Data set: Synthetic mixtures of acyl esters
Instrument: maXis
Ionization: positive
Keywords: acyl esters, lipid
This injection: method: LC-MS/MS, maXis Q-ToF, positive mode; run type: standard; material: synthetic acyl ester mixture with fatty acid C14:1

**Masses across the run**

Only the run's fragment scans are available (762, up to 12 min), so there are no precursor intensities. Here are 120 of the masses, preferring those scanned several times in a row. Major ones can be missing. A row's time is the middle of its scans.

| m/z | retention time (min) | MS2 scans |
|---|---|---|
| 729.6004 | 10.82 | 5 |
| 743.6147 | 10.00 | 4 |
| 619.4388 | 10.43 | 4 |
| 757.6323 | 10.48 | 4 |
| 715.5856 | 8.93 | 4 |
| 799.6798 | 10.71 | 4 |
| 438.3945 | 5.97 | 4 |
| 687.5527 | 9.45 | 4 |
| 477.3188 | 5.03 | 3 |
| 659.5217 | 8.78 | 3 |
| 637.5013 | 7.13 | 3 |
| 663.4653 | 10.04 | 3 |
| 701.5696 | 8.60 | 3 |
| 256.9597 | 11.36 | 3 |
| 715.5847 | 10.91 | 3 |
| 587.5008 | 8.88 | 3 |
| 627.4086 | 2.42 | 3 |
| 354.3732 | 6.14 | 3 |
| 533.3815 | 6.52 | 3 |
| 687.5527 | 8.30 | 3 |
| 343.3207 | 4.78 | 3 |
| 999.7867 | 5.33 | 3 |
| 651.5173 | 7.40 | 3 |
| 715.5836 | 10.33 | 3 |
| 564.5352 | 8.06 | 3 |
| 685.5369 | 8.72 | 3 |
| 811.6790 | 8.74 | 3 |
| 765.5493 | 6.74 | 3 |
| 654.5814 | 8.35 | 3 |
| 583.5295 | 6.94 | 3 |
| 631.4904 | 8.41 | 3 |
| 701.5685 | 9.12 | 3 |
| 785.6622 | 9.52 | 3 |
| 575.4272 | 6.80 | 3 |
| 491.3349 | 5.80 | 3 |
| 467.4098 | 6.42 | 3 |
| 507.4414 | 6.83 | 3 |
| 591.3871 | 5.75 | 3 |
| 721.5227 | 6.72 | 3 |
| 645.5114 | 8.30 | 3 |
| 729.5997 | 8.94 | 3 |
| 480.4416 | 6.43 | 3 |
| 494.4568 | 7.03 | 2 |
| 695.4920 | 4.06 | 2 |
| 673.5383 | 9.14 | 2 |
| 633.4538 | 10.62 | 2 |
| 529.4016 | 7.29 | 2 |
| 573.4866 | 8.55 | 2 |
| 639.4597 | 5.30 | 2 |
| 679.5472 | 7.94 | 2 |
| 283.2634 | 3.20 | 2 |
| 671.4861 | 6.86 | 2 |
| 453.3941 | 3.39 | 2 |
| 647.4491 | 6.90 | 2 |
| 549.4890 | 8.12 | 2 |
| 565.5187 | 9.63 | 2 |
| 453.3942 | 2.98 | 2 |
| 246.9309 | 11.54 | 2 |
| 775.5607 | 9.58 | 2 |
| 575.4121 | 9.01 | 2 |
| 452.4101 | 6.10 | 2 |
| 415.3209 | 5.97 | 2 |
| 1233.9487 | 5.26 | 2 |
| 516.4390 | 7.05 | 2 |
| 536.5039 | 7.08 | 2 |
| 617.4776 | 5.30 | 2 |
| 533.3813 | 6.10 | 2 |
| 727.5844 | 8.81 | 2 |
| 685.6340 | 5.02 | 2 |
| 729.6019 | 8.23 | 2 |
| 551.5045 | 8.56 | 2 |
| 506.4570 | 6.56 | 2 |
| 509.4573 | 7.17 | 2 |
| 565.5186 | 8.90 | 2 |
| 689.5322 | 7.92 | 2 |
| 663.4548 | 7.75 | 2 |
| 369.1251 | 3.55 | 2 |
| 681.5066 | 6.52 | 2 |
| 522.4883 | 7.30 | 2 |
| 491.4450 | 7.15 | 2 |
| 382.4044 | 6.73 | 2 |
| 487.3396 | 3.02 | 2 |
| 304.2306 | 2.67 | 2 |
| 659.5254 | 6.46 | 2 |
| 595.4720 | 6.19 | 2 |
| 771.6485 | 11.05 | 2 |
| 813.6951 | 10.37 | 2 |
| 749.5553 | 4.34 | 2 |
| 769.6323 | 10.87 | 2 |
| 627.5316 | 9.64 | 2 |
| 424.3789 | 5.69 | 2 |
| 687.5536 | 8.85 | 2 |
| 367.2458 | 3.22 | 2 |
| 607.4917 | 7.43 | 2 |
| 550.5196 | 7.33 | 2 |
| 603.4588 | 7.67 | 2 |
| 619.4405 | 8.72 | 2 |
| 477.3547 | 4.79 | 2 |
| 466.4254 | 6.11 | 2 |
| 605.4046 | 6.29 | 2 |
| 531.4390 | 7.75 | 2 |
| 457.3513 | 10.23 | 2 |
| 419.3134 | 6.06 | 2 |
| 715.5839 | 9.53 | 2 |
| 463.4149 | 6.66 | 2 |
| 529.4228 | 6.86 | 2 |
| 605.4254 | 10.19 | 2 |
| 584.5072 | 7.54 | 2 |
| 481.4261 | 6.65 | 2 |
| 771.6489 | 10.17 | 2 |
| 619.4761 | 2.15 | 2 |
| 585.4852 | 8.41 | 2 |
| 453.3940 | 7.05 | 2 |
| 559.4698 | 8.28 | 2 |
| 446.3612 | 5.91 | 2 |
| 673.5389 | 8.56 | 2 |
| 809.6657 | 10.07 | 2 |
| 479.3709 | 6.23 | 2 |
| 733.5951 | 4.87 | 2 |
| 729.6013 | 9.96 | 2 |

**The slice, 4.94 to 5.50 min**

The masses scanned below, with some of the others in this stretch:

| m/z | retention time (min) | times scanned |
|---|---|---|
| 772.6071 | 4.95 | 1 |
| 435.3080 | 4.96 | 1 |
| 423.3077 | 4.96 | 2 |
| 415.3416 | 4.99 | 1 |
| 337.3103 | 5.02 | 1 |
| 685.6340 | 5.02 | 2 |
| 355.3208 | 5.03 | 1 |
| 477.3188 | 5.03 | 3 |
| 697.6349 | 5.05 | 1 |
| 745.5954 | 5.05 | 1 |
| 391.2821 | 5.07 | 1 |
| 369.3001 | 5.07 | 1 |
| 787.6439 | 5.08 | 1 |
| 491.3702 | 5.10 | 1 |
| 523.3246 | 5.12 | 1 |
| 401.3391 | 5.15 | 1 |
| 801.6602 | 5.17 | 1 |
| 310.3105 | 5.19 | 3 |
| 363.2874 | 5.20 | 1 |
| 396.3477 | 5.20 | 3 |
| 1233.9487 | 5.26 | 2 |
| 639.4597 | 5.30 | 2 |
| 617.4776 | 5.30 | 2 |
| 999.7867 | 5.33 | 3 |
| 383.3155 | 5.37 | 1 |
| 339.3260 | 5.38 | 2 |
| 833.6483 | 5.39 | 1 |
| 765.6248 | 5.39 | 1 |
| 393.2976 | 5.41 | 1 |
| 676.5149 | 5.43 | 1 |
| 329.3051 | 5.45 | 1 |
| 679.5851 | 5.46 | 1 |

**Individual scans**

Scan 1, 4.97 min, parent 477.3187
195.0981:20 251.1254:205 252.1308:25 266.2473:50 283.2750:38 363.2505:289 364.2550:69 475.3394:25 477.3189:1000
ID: Ion C26H46NaO6+, likely [M+Na]+ of C26H46O6; structure open. Confidence 0.93.
Peak assignments:
- 195.0981 = C9H16NaO3+
- 251.1254 = C12H20NaO4+
- 363.2505 = C20H36NaO4+
- 477.3189 = precursor

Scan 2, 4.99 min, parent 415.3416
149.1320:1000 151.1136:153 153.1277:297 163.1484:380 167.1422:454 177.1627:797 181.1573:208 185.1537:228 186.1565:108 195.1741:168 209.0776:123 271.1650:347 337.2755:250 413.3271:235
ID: Ion C24H47O5+, likely [M+H]+ of C24H46O5; structure open. Confidence 0.85.
Peak assignments:
- 149.1320 = C11H17+
- 153.1277 = C10H17O+
- 163.1484 = C12H19+
- 167.1422 = C11H19O+
- 177.1627 = C13H21+
- 181.1573 = C12H21O+
- 185.1537 = C11H21O2+
- 195.1741 = C13H23O+

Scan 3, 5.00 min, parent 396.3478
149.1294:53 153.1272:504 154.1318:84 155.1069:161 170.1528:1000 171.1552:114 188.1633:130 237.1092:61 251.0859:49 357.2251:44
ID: Ion formula C24H46NO3+; adduct and structure open. Confidence 0.98.
Peak assignments:
- 153.1272 = C10H17O+
- 155.1069 = C9H15O2+
- 170.1528 = C10H20NO+
- 188.1633 = C10H22NO2+

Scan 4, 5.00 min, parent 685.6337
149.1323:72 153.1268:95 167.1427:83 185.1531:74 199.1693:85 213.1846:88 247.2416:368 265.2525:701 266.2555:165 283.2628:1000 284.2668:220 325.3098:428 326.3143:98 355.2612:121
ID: Ion formula C42H85O6+; adduct and structure open. Confidence 0.91. Likely class: Fatty Acyls.
Peak assignments:
- 149.1323 = C11H17+
- 153.1268 = C10H17O+
- 167.1427 = C11H19O+
- 185.1531 = C11H21O2+
- 199.1693 = C12H23O2+
- 213.1846 = C13H25O2+
- 247.2416 = C18H31+
- 265.2525 = C18H33O+
- 283.2628 = C18H35O2+
- 325.3098 = C21H41O2+

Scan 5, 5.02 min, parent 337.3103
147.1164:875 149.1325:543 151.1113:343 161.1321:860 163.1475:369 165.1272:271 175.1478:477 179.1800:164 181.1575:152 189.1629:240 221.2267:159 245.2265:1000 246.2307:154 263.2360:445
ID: Ion C22H41O2+, likely [M+H]+ of C22H40O2; structure open. Confidence 0.97. Likely class: Fatty Acyls.
Peak assignments:
- 147.1164 = C11H15+
- 149.1325 = C11H17+
- 151.1113 = C10H15O+
- 161.1321 = C12H17+
- 163.1475 = C12H19+
- 165.1272 = C11H17O+
- 175.1478 = C13H19+
- 181.1575 = C12H21O+
- 221.2267 = C16H29+
- 263.2360 = C18H31O+

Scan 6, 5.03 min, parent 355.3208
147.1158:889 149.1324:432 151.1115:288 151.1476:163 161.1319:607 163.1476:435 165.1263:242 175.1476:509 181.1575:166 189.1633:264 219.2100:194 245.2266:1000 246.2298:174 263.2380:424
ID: Ion C22H43O3+, likely [M+H]+ of C22H42O3; structure open. Confidence 0.99. Likely class: Fatty Acyls.
Peak assignments:
- 147.1158 = C11H15+
- 149.1324 = C11H17+
- 151.1115 = C10H15O+
- 151.1476 = C11H19+
- 161.1319 = C12H17+
- 163.1476 = C12H19+
- 165.1263 = C11H17O+
- 175.1476 = C13H19+
- 181.1575 = C12H21O+
- 189.1633 = C14H21+

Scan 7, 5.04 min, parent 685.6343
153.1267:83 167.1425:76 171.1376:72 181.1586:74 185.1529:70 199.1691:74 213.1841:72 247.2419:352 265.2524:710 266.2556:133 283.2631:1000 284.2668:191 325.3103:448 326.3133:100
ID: Ion formula C42H85O6+; adduct and structure open. Confidence 0.91. Likely class: Fatty Acyls.
Peak assignments:
- 153.1267 = C10H17O+
- 167.1425 = C11H19O+
- 171.1376 = C10H19O2+
- 181.1586 = C12H21O+
- 185.1529 = C11H21O2+
- 199.1691 = C12H23O2+
- 213.1841 = C13H25O2+
- 247.2419 = C18H31+
- 265.2524 = C18H33O+
- 283.2631 = C18H35O2+
- 325.3103 = C21H41O2+

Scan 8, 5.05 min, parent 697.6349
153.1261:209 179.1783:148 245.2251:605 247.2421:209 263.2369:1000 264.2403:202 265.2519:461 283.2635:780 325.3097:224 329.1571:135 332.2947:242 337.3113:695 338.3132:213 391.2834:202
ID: Not annotated.

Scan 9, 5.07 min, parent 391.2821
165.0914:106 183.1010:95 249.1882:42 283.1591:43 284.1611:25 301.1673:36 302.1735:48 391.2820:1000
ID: Ion C22H40NaO4+, likely [M+Na]+ of C22H40O4; structure open. Confidence 0.82. Likely class: Fatty Acyls. This ion alone may not settle the call.
Peak assignments:
- 165.0914 = C10H13O2+
- 183.1010 = C10H15O3+
- 391.2820 = precursor

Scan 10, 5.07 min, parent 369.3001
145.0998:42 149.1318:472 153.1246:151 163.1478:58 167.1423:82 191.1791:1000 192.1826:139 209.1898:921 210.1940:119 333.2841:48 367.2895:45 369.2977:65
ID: Comes out with scan 9, and together they fit one molecule, C22H40O4, as [M+Na]+ there and [M+H]+ here. That would make the ion C22H41O4+.
Peak assignments:
- 149.1318 = C11H17+
- 163.1478 = C12H19+
- 167.1423 = C11H19O+
- 191.1791 = C14H23+
- 209.1898 = C14H25O+
- 369.2977 = precursor

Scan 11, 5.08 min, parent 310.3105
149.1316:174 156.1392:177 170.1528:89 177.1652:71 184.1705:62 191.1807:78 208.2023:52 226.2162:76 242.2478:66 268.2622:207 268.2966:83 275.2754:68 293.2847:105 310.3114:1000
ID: Ion C20H40NO+, likely [M+H]+ of C20H39NO; structure open.

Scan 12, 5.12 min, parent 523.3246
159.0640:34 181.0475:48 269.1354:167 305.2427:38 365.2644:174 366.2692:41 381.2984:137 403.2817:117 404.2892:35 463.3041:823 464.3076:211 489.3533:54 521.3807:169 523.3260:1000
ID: [M+Na]+ of C27H48O8; a weak lead is 2,3-diacetyloxypropyl 12-acetyloxyoctadecanoate, CCCCCCC(CCCCCCCCCCC(=O)OCC(COC(C)=O)OC(C)=O)OC(C)=O or something close to it. Confidence 0.51.
Peak assignments:
- 159.0640 = C7H11O4+
- 181.0475 = C7H10NaO4+
- 269.1354 = C12H22NaO5+
- 365.2644 = C20H38NaO4+
- 381.2984 = C23H41O4+
- 403.2817 = C23H40NaO4+
- 463.3041 = C27H43O6+
- 523.3260 = precursor
Ranked candidates for C27H48O8 [M+Na]+:
- 0.37 2,3-diacetyloxypropyl 12-acetyloxyoctadecanoate, CCCCCCC(CCCCCCCCCCC(=O)OCC(COC(C)=O)OC(C)=O)OC(C)=O
- 0.07 1,3-diacetyloxypropan-2-yl 12-acetyloxyoctadecanoate, CCCCCCC(CCCCCCCCCCC(=O)OC(COC(C)=O)COC(C)=O)OC(C)=O
- 0.06 CCCCCCCC(CCCCCCCCCC(=O)OCC(COC(C)=O)OC(C)=O)OC(C)=O
- 0.03 2,3-diacetyloxypropyl 3-acetyloxyoctadecanoate, CCCCCCCCCCCCCCCC(CC(=O)OCC(COC(C)=O)OC(C)=O)OC(C)=O
- 0.47 not listed

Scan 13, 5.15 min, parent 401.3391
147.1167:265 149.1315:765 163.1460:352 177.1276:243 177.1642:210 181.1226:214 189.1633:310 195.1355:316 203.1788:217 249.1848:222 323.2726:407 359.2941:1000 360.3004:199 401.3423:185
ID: Small ions: 147.1167 C11H15+.

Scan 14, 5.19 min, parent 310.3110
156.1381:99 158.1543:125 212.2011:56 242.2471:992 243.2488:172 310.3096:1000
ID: Ion formula C20H40NO+; adduct and structure open. Confidence 0.99.
Peak assignments:
- 156.1381 = C9H18NO+
- 158.1543 = C9H20NO+
- 212.2011 = C13H26NO+
- 242.2471 = C15H32NO+
- 310.3096 = precursor

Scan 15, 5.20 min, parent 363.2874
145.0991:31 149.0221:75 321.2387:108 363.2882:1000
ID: Tentative composition C21H40NaO3+. Confidence 0.81.
Peak assignments:
- 321.2387 = C18H34NaO3+
- 363.2882 = precursor

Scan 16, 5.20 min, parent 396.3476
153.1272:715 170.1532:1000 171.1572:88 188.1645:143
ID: Ion formula C24H46NO3+; adduct and structure open. Confidence 0.98.
Peak assignments:
- 153.1272 = C10H17O+
- 170.1532 = C10H20NO+
- 188.1645 = C10H22NO2+

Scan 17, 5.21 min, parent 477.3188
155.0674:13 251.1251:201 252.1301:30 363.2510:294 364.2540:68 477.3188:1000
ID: Ion C26H46NaO6+, likely [M+Na]+ of C26H46O6; structure open. Confidence 0.93.
Peak assignments:
- 155.0674 = C6H12NaO3+
- 251.1251 = C12H20NaO4+
- 363.2510 = C22H35O4+
- 477.3188 = precursor

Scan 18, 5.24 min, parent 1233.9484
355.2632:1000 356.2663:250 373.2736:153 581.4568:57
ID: [2M+H]+ of C38H64O6; probably CCCCC=CCCCCCCCC(=O)OC1CCC2(C)C(C1)CC(O)C1C2CC(O)C2(C)C(C(C)CCC(=O)O)CCC12 or a near isomer. Confidence 0.74. Likely class: Steroids and steroid derivatives. This ion alone may not settle the call.
Peak assignments:
- 355.2632 = C24H35O2+
- 373.2736 = C24H37O3+

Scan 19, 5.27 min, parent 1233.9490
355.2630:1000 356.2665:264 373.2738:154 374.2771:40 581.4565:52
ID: [2M+H]+ of C38H64O6; probably CCCCC=CCCCCCCCC(=O)OC1CCC2(C)C(C1)CC(O)C1C2CC(O)C2(C)C(C(C)CCC(=O)O)CCC12 or a near isomer. Confidence 0.74. Likely class: Steroids and steroid derivatives. This ion alone may not settle the call.
Peak assignments:
- 355.2630 = C24H35O2+
- 373.2738 = C24H37O3+

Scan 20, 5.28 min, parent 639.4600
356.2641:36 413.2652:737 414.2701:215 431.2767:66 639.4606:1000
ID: [M+Na]+ of C38H64O6; probably CCCCC=CCCCCCCCC(=O)OC1CCC2(C)C(C1)CC(O)C1C2CC(O)C2(C)C(C(C)CCC(=O)O)CCC12 or a near isomer. Confidence 0.74. Likely class: Steroids and steroid derivatives. This ion alone may not settle the call.
Peak assignments:
- 413.2652 = C24H38NaO4+
- 639.4606 = precursor

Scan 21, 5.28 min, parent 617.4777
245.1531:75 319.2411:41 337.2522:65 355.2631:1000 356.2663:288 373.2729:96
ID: Appears at about the same time as scan 18, and together they fit one molecule, C38H64O6, as [2M+H]+ there and [M+H]+ here. So this ion is probably C38H65O6+.
Peak assignments:
- 245.1531 = C16H21O2+
- 319.2411 = C24H31+
- 337.2522 = C24H33O+
- 355.2631 = C24H35O2+
- 373.2729 = C24H37O3+

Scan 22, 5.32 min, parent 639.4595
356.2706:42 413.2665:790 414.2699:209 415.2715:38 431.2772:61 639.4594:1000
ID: [M+Na]+ of C38H64O6; probably CCCCC=CCCCCCCCC(=O)OC1CCC2(C)C(C1)CC(O)C1C2CC(O)C2(C)C(C(C)CCC(=O)O)CCC12 or a near isomer. Confidence 0.74. Likely class: Steroids and steroid derivatives. This ion alone may not settle the call.

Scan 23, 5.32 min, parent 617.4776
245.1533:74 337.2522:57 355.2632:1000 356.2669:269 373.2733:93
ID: Elutes with scan 18, and together they fit one molecule, C38H64O6, as [2M+H]+ there and [M+H]+ here. That would make the ion C38H65O6+.
Peak assignments:
- 245.1533 = C16H21O2+
- 337.2522 = C24H33O+
- 355.2632 = C24H35O2+
- 373.2733 = C24H37O3+

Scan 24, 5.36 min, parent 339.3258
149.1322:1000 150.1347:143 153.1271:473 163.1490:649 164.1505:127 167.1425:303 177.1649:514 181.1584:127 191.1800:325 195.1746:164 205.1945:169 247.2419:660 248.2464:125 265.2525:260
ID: Ion C22H43O2+, likely [M+H]+ of C22H42O2; structure open.

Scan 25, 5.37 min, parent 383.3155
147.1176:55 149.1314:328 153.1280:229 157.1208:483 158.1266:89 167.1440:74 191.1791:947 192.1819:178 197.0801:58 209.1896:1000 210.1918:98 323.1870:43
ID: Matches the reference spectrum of *OC(CCCCCC)CC(=O)O with * = one 14:1 acyl chain: C23H42O4, ion [M+H]+.
Peak assignments:
- 149.1314 = C11H17+
- 191.1791 = C14H23+
- 209.1896 = C14H25O+

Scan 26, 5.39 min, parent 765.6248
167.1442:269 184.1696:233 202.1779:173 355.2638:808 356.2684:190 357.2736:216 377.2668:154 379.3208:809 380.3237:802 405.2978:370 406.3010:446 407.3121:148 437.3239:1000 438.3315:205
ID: Tentative composition C46H85O8+.

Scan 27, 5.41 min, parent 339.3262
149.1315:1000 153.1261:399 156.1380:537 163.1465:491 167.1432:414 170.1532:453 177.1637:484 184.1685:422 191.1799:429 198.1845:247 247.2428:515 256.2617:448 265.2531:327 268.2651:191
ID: Ion formula C22H43O2+; adduct and structure open. A better scan would help confirm this.

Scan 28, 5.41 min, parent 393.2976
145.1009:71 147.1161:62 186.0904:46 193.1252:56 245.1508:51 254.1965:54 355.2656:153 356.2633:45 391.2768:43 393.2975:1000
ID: Ion formula C22H42NaO4+; adduct and structure open. This ion alone may not settle the call.

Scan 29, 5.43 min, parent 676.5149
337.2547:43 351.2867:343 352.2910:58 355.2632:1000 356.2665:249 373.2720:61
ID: Tentative composition C40H70NO7+. This ion alone may not settle the call. Confidence 0.56.
Peak assignments:
- 355.2632 = C24H35O2+
- 373.2720 = C24H37O3+

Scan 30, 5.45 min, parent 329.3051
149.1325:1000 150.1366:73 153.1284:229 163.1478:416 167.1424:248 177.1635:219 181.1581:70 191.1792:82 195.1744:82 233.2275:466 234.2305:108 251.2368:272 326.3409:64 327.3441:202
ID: Ion C20H41O3+, likely [M+H]+ of C20H40O3; structure open. Confidence 0.99. Likely class: Fatty Acyls.
Peak assignments:
- 149.1325 = C11H17+
- 163.1478 = C12H19+
- 167.1424 = C11H19O+
- 177.1635 = C13H21+
- 251.2368 = C17H31O+

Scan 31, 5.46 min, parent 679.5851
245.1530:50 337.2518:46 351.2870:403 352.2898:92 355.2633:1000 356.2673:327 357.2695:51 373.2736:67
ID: Appears at about the same time as scan 30, and together they fit one molecule, C20H40O3, as [M+H]+ there and [2M+Na]+ here. That would make the ion C40H80NaO6+.

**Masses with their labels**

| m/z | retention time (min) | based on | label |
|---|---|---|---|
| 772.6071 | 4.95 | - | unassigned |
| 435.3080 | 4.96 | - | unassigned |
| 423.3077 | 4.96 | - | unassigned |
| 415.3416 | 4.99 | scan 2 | probably C24H46O5 [M+H]+ |
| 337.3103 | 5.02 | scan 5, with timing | probably [M+H-H2O]+ of the molecule that gives 355.3208 (C22H42O3) |
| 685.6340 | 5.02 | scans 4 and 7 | C42H85O6+ |
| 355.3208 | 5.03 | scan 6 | probably C22H42O3 [M+H]+ |
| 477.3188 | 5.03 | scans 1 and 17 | probably C26H46O6 [M+Na]+ |
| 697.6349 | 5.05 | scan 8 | unassigned |
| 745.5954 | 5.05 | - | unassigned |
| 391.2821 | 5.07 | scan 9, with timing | probably [M+Na]+ of the molecule that gives 369.3001 (C22H40O4) |
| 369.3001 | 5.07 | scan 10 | probably C22H40O4 [M+H]+ |
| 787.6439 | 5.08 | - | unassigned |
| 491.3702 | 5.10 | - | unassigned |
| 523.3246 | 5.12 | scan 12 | tentatively 2,3-diacetyloxypropyl 12-acetyloxyoctadecanoate or an isomer, C27H48O8 [M+Na]+ |
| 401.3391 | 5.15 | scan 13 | unassigned |
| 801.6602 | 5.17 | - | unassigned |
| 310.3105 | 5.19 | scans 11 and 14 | probably C20H39NO [M+H]+ |
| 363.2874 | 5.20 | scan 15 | tentatively C21H40NaO3+ |
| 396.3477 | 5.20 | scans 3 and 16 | C24H46NO3+ |
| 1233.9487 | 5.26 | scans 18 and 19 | likely CCCCC=CCCCCCCCC(=O)OC1CCC2(C)C(C1)CC(O)C1C2CC(O)C2(C)C(C(C)CCC(=O)O)CCC12 or an isomer, C38H64O6 [2M+H]+ |
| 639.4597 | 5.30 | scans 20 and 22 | likely CCCCC=CCCCCCCCC(=O)OC1CCC2(C)C(C1)CC(O)C1C2CC(O)C2(C)C(C(C)CCC(=O)O)CCC12 or an isomer, C38H64O6 [M+Na]+ |
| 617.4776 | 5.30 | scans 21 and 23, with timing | probably [M+H]+ of the molecule that gives 639.4597 (C38H64O6) |
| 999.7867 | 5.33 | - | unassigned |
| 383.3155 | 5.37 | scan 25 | probably C23H42O4 [M+H]+ |
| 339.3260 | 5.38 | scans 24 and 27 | probably C22H42O2 [M+H]+ |
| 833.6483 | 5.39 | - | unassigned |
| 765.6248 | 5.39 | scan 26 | tentatively C46H85O8+ |
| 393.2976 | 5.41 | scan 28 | probably C22H42NaO4+ |
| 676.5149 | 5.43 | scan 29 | tentatively C40H70NO7+ |
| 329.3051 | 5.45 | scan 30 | probably C20H40O3 [M+H]+ |
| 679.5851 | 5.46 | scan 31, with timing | probably [2M+Na]+ of the molecule that gives 329.3051 (C20H40O3) |

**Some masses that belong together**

- At 5.03 min, 2 masses probably come from one molecule, C22H42O3: 355.3208 [M+H]+ and 337.3103 [M+H-H2O]+.
- At 5.07 min, 2 masses probably come from one molecule, C22H40O4: 369.3001 [M+H]+ and 391.2821 [M+Na]+.
- At 5.30 min, 2 masses probably come from one molecule, likely CCCCC=CCCCCCCCC(=O)OC1CCC2(C)C(C1)CC(O)C1C2CC(O)C2(C)C(C(C)CCC(=O)O)CCC12 or an isomer (C38H64O6): 639.4597 [M+Na]+ and 617.4776 [M+H]+.
- At 5.45 min, 2 masses probably come from one molecule, C20H40O3: 329.3051 [M+H]+ and 679.5851 [2M+Na]+.